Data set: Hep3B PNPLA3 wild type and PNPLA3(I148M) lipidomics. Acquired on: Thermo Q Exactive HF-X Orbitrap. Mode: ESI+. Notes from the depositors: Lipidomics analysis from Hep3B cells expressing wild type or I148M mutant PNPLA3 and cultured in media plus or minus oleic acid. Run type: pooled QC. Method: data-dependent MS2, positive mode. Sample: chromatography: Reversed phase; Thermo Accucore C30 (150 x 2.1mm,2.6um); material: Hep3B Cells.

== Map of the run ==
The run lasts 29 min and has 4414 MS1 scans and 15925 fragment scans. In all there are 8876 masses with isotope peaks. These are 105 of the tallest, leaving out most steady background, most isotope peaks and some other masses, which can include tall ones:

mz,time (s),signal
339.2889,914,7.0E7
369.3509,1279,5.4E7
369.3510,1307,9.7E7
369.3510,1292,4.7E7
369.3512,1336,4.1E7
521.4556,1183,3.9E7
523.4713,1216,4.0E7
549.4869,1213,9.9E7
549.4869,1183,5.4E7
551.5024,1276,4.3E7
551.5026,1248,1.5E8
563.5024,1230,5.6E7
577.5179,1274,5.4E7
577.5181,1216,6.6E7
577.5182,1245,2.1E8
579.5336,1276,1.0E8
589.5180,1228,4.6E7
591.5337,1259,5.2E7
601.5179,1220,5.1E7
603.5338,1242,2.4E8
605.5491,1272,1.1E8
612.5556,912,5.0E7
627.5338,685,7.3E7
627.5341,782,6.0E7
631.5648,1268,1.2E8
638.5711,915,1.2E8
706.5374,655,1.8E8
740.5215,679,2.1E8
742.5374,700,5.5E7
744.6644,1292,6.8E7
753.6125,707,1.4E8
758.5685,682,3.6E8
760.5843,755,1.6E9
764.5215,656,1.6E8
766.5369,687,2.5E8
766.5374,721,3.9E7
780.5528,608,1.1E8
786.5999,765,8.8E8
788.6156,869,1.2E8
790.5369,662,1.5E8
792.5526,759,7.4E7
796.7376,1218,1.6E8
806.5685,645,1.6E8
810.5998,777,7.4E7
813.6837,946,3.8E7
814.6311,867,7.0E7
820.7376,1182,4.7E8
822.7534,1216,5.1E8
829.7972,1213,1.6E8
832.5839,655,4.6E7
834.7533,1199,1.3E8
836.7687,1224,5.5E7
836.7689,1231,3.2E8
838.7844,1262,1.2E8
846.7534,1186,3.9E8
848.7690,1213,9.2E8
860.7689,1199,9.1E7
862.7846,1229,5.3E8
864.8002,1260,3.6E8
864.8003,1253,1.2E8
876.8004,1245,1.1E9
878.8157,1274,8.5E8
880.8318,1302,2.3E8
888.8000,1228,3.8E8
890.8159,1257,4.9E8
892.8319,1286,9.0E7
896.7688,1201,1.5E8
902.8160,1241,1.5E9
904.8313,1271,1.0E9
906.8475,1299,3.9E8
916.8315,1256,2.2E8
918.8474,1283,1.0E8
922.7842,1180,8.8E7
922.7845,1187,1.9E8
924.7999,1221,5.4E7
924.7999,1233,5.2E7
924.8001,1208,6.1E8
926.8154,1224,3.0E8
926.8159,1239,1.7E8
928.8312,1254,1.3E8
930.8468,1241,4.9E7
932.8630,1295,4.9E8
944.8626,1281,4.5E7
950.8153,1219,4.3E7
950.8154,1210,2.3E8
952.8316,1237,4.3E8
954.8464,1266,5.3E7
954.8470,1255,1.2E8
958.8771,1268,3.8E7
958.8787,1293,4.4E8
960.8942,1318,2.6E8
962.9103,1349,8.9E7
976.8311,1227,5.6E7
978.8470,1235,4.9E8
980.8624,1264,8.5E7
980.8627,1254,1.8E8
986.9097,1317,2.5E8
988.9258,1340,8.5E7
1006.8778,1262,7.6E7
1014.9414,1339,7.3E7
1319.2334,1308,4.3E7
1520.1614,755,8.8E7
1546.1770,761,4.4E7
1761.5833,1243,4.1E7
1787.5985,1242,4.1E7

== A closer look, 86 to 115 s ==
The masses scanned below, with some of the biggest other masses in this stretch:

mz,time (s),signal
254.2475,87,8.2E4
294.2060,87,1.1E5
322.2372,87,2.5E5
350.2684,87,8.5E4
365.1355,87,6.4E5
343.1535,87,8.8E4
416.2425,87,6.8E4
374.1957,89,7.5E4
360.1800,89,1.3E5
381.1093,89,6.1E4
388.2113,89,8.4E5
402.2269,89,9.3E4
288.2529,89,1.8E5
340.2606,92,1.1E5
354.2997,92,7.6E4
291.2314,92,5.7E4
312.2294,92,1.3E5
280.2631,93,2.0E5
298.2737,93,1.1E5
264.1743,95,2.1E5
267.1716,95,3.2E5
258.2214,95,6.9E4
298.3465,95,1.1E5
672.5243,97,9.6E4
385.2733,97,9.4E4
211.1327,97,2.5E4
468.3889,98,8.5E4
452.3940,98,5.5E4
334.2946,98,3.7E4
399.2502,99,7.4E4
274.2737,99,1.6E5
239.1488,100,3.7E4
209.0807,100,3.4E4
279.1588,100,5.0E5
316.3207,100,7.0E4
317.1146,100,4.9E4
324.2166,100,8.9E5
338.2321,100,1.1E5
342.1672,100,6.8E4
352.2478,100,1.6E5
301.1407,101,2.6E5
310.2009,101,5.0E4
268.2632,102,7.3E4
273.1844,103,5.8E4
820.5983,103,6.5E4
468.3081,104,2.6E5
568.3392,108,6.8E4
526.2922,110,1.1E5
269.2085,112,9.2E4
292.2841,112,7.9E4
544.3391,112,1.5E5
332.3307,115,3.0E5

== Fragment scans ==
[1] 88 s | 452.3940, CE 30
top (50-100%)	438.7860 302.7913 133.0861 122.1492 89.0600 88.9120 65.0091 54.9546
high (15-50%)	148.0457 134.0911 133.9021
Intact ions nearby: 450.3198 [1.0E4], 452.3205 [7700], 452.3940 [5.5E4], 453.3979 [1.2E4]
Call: Tentative composition C24H54NO6+. Some main peaks are unassigned, so the spectrum may be mixed.

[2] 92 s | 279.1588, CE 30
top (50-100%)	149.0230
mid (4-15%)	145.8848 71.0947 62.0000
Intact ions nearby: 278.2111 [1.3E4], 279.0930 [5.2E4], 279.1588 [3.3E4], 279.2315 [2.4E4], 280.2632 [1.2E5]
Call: C16H23O4+; most likely C16H22O4 as [M+H]+. No structure assigned. The spectrum may be mixed.
Ranked candidates for C16H22O4 [M+H]+: Dibutyl phthalate, CCCCOC(=O)c1ccccc1C(=O)OCCCC: 0.26; Diisobutyl phthalate, CC(C)COC(=O)c1ccccc1C(=O)OCC(C)C: 0.05; Octyl hydrogen phthalate, CCCCCCCCOC(=O)c1ccccc1C(=O)O: 0.04; something else: 0.65
Peaks: m/z 149.0230 C8H5O3+ (C8H18O lost)

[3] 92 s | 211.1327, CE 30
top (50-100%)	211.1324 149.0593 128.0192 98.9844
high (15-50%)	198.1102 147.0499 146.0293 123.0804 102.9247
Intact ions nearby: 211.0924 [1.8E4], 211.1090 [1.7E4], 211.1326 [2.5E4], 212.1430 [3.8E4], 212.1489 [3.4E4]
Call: Tentative composition C12H19O3+. The call may need more than this one scan. Some main peaks are unassigned, so the spectrum may be mixed. The spectrum may be mixed.

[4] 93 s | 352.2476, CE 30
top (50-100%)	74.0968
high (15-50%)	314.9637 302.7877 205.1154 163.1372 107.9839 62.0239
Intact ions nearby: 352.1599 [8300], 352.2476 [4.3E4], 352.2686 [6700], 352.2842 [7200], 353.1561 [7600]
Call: Tentative composition C20H34NO4+. A better scan would help confirm this.
Peaks: m/z 74.0968 C4H12N+; m/z 62.0239 CH4NO2+

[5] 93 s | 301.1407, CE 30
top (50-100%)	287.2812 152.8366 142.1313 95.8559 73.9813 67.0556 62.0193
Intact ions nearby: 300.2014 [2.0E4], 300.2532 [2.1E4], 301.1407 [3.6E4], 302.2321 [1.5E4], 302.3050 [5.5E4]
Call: Appears at about the same time as scan 2, and together they fit one molecule, C16H22O4, as [M+H]+ there and [M+Na]+ here. The ion is then C16H22NaO4+.

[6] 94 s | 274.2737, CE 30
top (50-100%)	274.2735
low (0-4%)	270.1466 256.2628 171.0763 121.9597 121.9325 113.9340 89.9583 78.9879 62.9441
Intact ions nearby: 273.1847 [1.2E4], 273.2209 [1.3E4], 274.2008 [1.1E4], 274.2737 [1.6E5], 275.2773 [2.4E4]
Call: Tentative composition C16H36NO2+.

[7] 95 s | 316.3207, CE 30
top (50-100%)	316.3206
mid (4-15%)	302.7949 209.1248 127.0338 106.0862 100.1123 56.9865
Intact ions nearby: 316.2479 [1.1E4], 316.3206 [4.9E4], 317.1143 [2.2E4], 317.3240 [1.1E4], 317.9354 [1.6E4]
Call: Tentative composition C19H42NO2+.

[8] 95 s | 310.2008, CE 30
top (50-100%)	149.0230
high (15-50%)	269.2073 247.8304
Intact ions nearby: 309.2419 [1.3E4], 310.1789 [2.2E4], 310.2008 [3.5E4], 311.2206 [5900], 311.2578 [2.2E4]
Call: Tentative composition C17H28NO4+.
Peaks: m/z 149.0230 C8H5O3+

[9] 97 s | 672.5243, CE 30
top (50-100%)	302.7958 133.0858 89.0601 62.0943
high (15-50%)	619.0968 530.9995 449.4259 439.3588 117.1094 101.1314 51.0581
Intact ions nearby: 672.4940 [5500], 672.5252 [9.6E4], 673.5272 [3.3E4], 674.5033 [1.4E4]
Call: Tentative composition C34H74NO11+.

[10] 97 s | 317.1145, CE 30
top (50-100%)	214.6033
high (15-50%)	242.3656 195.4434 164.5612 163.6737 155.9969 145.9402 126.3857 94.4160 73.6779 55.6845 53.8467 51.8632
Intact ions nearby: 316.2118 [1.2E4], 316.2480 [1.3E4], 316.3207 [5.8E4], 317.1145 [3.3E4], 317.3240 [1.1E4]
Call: Appears at about the same time as scan 2, and the two masses fit one molecule, C16H22O4, as [M+H]+ there and [M+K]+ here. The ion is then C16H22KO4+.

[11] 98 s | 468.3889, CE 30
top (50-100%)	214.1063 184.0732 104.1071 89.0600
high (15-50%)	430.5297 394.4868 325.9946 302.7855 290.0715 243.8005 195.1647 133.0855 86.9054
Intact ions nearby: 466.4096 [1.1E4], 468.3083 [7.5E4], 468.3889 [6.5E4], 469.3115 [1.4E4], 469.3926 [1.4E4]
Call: No confident formula. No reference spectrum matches. The spectrum may be mixed.

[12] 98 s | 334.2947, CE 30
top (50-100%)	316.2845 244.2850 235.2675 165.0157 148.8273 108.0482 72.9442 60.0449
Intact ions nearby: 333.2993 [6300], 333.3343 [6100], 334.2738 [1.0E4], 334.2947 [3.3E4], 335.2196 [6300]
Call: The ion is C18H40NO4+. Some main peaks are unassigned, so the spectrum may be mixed.

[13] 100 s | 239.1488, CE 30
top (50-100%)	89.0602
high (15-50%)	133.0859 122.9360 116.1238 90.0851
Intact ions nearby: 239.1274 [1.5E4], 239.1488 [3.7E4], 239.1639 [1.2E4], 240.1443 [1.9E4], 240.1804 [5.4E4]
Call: Tentatively pentaethylene glycol, OCCOCCOCCOCCOCCO or a related isomer (C10H22O6, [M+H]+).
Ranked candidates for C10H22O6 [M+H]+: pentaethylene glycol, OCCOCCOCCOCCOCCO: 0.38; something else: 0.62
Peaks: m/z 133.0859 C6H13O3+ (C4H10O3 lost); m/z 89.0602 C4H9O2+ (C6H14O4 lost)

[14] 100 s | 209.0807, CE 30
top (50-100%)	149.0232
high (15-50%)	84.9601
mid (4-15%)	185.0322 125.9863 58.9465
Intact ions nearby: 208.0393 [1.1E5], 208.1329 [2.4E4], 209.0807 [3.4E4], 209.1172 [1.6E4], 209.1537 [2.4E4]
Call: The ion is C11H13O4+.
Ranked candidates for C11H12O4 [M+H]+: 2-propoxycarbonylbenzoic acid, CCCOC(=O)c1ccccc1C(=O)O: 0.14; something else: 0.86
Peaks: m/z 149.0232 C8H5O3+ (C3H8O lost)

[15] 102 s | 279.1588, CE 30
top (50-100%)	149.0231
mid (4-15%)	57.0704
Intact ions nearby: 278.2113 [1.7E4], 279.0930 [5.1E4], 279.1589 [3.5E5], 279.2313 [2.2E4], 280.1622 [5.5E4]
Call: Tentatively Diisobutyl phthalate, CC(C)COC(=O)c1ccccc1C(=O)OCC(C)C or a related isomer (C16H22O4, [M+H]+).
Peaks: m/z 149.0231 C8H5O3+ (C8H18O lost); m/z 57.0704 C4H9+

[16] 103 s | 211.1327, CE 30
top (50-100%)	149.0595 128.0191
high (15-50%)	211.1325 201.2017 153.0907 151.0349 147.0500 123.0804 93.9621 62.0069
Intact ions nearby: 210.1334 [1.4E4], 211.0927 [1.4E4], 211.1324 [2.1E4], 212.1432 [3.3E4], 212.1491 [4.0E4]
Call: Tentative composition C12H19O3+. The call may need more than this one scan. Some main peaks are unassigned, so the spectrum may be mixed. The spectrum may be mixed.

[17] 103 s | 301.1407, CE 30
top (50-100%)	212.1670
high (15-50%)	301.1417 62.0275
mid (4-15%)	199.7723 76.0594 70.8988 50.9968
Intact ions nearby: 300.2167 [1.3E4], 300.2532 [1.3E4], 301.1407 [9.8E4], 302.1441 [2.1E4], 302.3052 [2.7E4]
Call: Elutes with scan 15, and together they fit one molecule, C16H22O4, as [M+H]+ there and [M+Na]+ here. The ion is then C16H22NaO4+.

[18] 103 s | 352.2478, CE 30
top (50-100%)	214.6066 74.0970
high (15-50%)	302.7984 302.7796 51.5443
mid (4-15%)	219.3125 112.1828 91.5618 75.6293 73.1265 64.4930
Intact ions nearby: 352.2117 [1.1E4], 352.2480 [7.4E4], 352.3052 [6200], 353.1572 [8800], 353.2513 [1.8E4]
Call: Tentative composition C20H34NO4+. Some main peaks are unassigned, so the spectrum may be mixed.

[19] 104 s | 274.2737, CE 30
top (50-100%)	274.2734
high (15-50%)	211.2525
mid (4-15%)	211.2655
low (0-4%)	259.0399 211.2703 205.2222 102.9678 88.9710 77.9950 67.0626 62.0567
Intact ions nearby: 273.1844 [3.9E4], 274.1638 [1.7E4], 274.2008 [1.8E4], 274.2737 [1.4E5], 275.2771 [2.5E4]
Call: Tentative composition C16H36NO2+.

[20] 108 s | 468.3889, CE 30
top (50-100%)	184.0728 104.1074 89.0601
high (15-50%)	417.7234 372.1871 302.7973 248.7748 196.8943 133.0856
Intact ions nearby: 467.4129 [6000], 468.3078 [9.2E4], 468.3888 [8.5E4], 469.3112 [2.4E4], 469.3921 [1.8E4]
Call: No confident formula. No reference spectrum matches. The spectrum may be mixed.

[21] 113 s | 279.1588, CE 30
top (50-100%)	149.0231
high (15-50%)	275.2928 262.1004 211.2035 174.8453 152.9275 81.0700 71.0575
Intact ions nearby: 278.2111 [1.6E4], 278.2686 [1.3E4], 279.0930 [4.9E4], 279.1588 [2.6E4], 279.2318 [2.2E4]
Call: C16H23O4+; most likely C16H22O4 as [M+H]+. No structure assigned. The spectrum may be mixed.

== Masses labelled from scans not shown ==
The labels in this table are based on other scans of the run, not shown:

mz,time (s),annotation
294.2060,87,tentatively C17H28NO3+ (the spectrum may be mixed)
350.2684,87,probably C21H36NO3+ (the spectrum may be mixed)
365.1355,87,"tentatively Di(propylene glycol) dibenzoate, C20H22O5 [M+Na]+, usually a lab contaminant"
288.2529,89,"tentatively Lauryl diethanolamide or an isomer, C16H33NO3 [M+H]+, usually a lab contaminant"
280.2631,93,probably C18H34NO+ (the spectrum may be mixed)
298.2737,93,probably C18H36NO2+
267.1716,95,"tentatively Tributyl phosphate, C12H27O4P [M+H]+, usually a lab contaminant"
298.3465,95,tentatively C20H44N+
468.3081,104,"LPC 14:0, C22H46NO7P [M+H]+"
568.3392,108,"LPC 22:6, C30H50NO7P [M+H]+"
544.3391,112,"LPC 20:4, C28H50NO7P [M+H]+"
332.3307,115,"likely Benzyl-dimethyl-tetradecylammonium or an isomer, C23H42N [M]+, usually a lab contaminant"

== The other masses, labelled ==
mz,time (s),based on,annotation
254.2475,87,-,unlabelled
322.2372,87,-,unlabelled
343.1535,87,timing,"probably [M+H]+ of the molecule that gives 365.1355 (tentatively Di(propylene glycol) dibenzoate), usually a lab contaminant"
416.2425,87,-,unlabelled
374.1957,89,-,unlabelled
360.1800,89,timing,"probably [M+NH4]+ of the molecule that gives 365.1355 (tentatively Di(propylene glycol) dibenzoate), usually a lab contaminant"
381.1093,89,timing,"probably [M+K]+ of the molecule that gives 365.1355 (tentatively Di(propylene glycol) dibenzoate), usually a lab contaminant"
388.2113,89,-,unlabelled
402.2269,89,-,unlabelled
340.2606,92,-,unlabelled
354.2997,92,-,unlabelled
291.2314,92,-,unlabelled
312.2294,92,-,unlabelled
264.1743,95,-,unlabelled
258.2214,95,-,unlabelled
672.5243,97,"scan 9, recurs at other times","tentatively C34H74NO11+ (perhaps background, or a peak's tail)"
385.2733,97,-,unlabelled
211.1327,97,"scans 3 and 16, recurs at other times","tentatively C12H19O3+ (the spectrum may be mixed) (perhaps background, or a peak's tail)"
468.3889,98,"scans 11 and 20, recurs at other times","unlabelled (perhaps background, or a peak's tail)"
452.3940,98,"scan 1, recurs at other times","tentatively C24H54NO6+ (the spectrum may be mixed) (perhaps background, or a peak's tail)"
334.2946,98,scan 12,probably C18H40NO4+ (the spectrum may be mixed)
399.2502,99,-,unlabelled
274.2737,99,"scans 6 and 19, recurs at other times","tentatively C16H36NO2+ (perhaps background, or a peak's tail)"
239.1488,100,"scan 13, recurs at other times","tentatively pentaethylene glycol or an isomer, C10H22O6 [M+H]+, usually a lab contaminant (perhaps background, or a peak's tail)"
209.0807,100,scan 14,C11H13O4+
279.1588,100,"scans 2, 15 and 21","tentatively Diisobutyl phthalate or an isomer, C16H22O4 [M+H]+, usually a lab contaminant"
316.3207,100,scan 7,tentatively C19H42NO2+
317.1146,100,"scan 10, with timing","probably [M+K]+ of the molecule that gives 279.1588 (tentatively Diisobutyl phthalate or an isomer), usually a lab contaminant"
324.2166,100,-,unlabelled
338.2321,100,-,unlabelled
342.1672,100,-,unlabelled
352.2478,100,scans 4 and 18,tentatively C20H34NO4+
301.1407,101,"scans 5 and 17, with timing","probably [M+Na]+ of the molecule that gives 279.1588 (tentatively Diisobutyl phthalate or an isomer), usually a lab contaminant"
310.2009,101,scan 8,tentatively C17H28NO4+
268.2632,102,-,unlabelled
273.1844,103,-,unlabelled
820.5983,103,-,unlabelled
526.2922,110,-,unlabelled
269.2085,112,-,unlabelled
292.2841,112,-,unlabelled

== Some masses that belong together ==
- At 87 s, 4 masses probably come from one molecule, tentatively Di(propylene glycol) dibenzoate (C20H22O5), usually a lab contaminant: 365.1355 [M+Na]+, 343.1535 [M+H]+, 360.1800 [M+NH4]+ and 381.1093 [M+K]+.
- At 100 s, 3 masses probably come from one molecule, tentatively Diisobutyl phthalate or an isomer (C16H22O4), usually a lab contaminant: 279.1588 [M+H]+, 301.1407 [M+Na]+ and 317.1146 [M+K]+.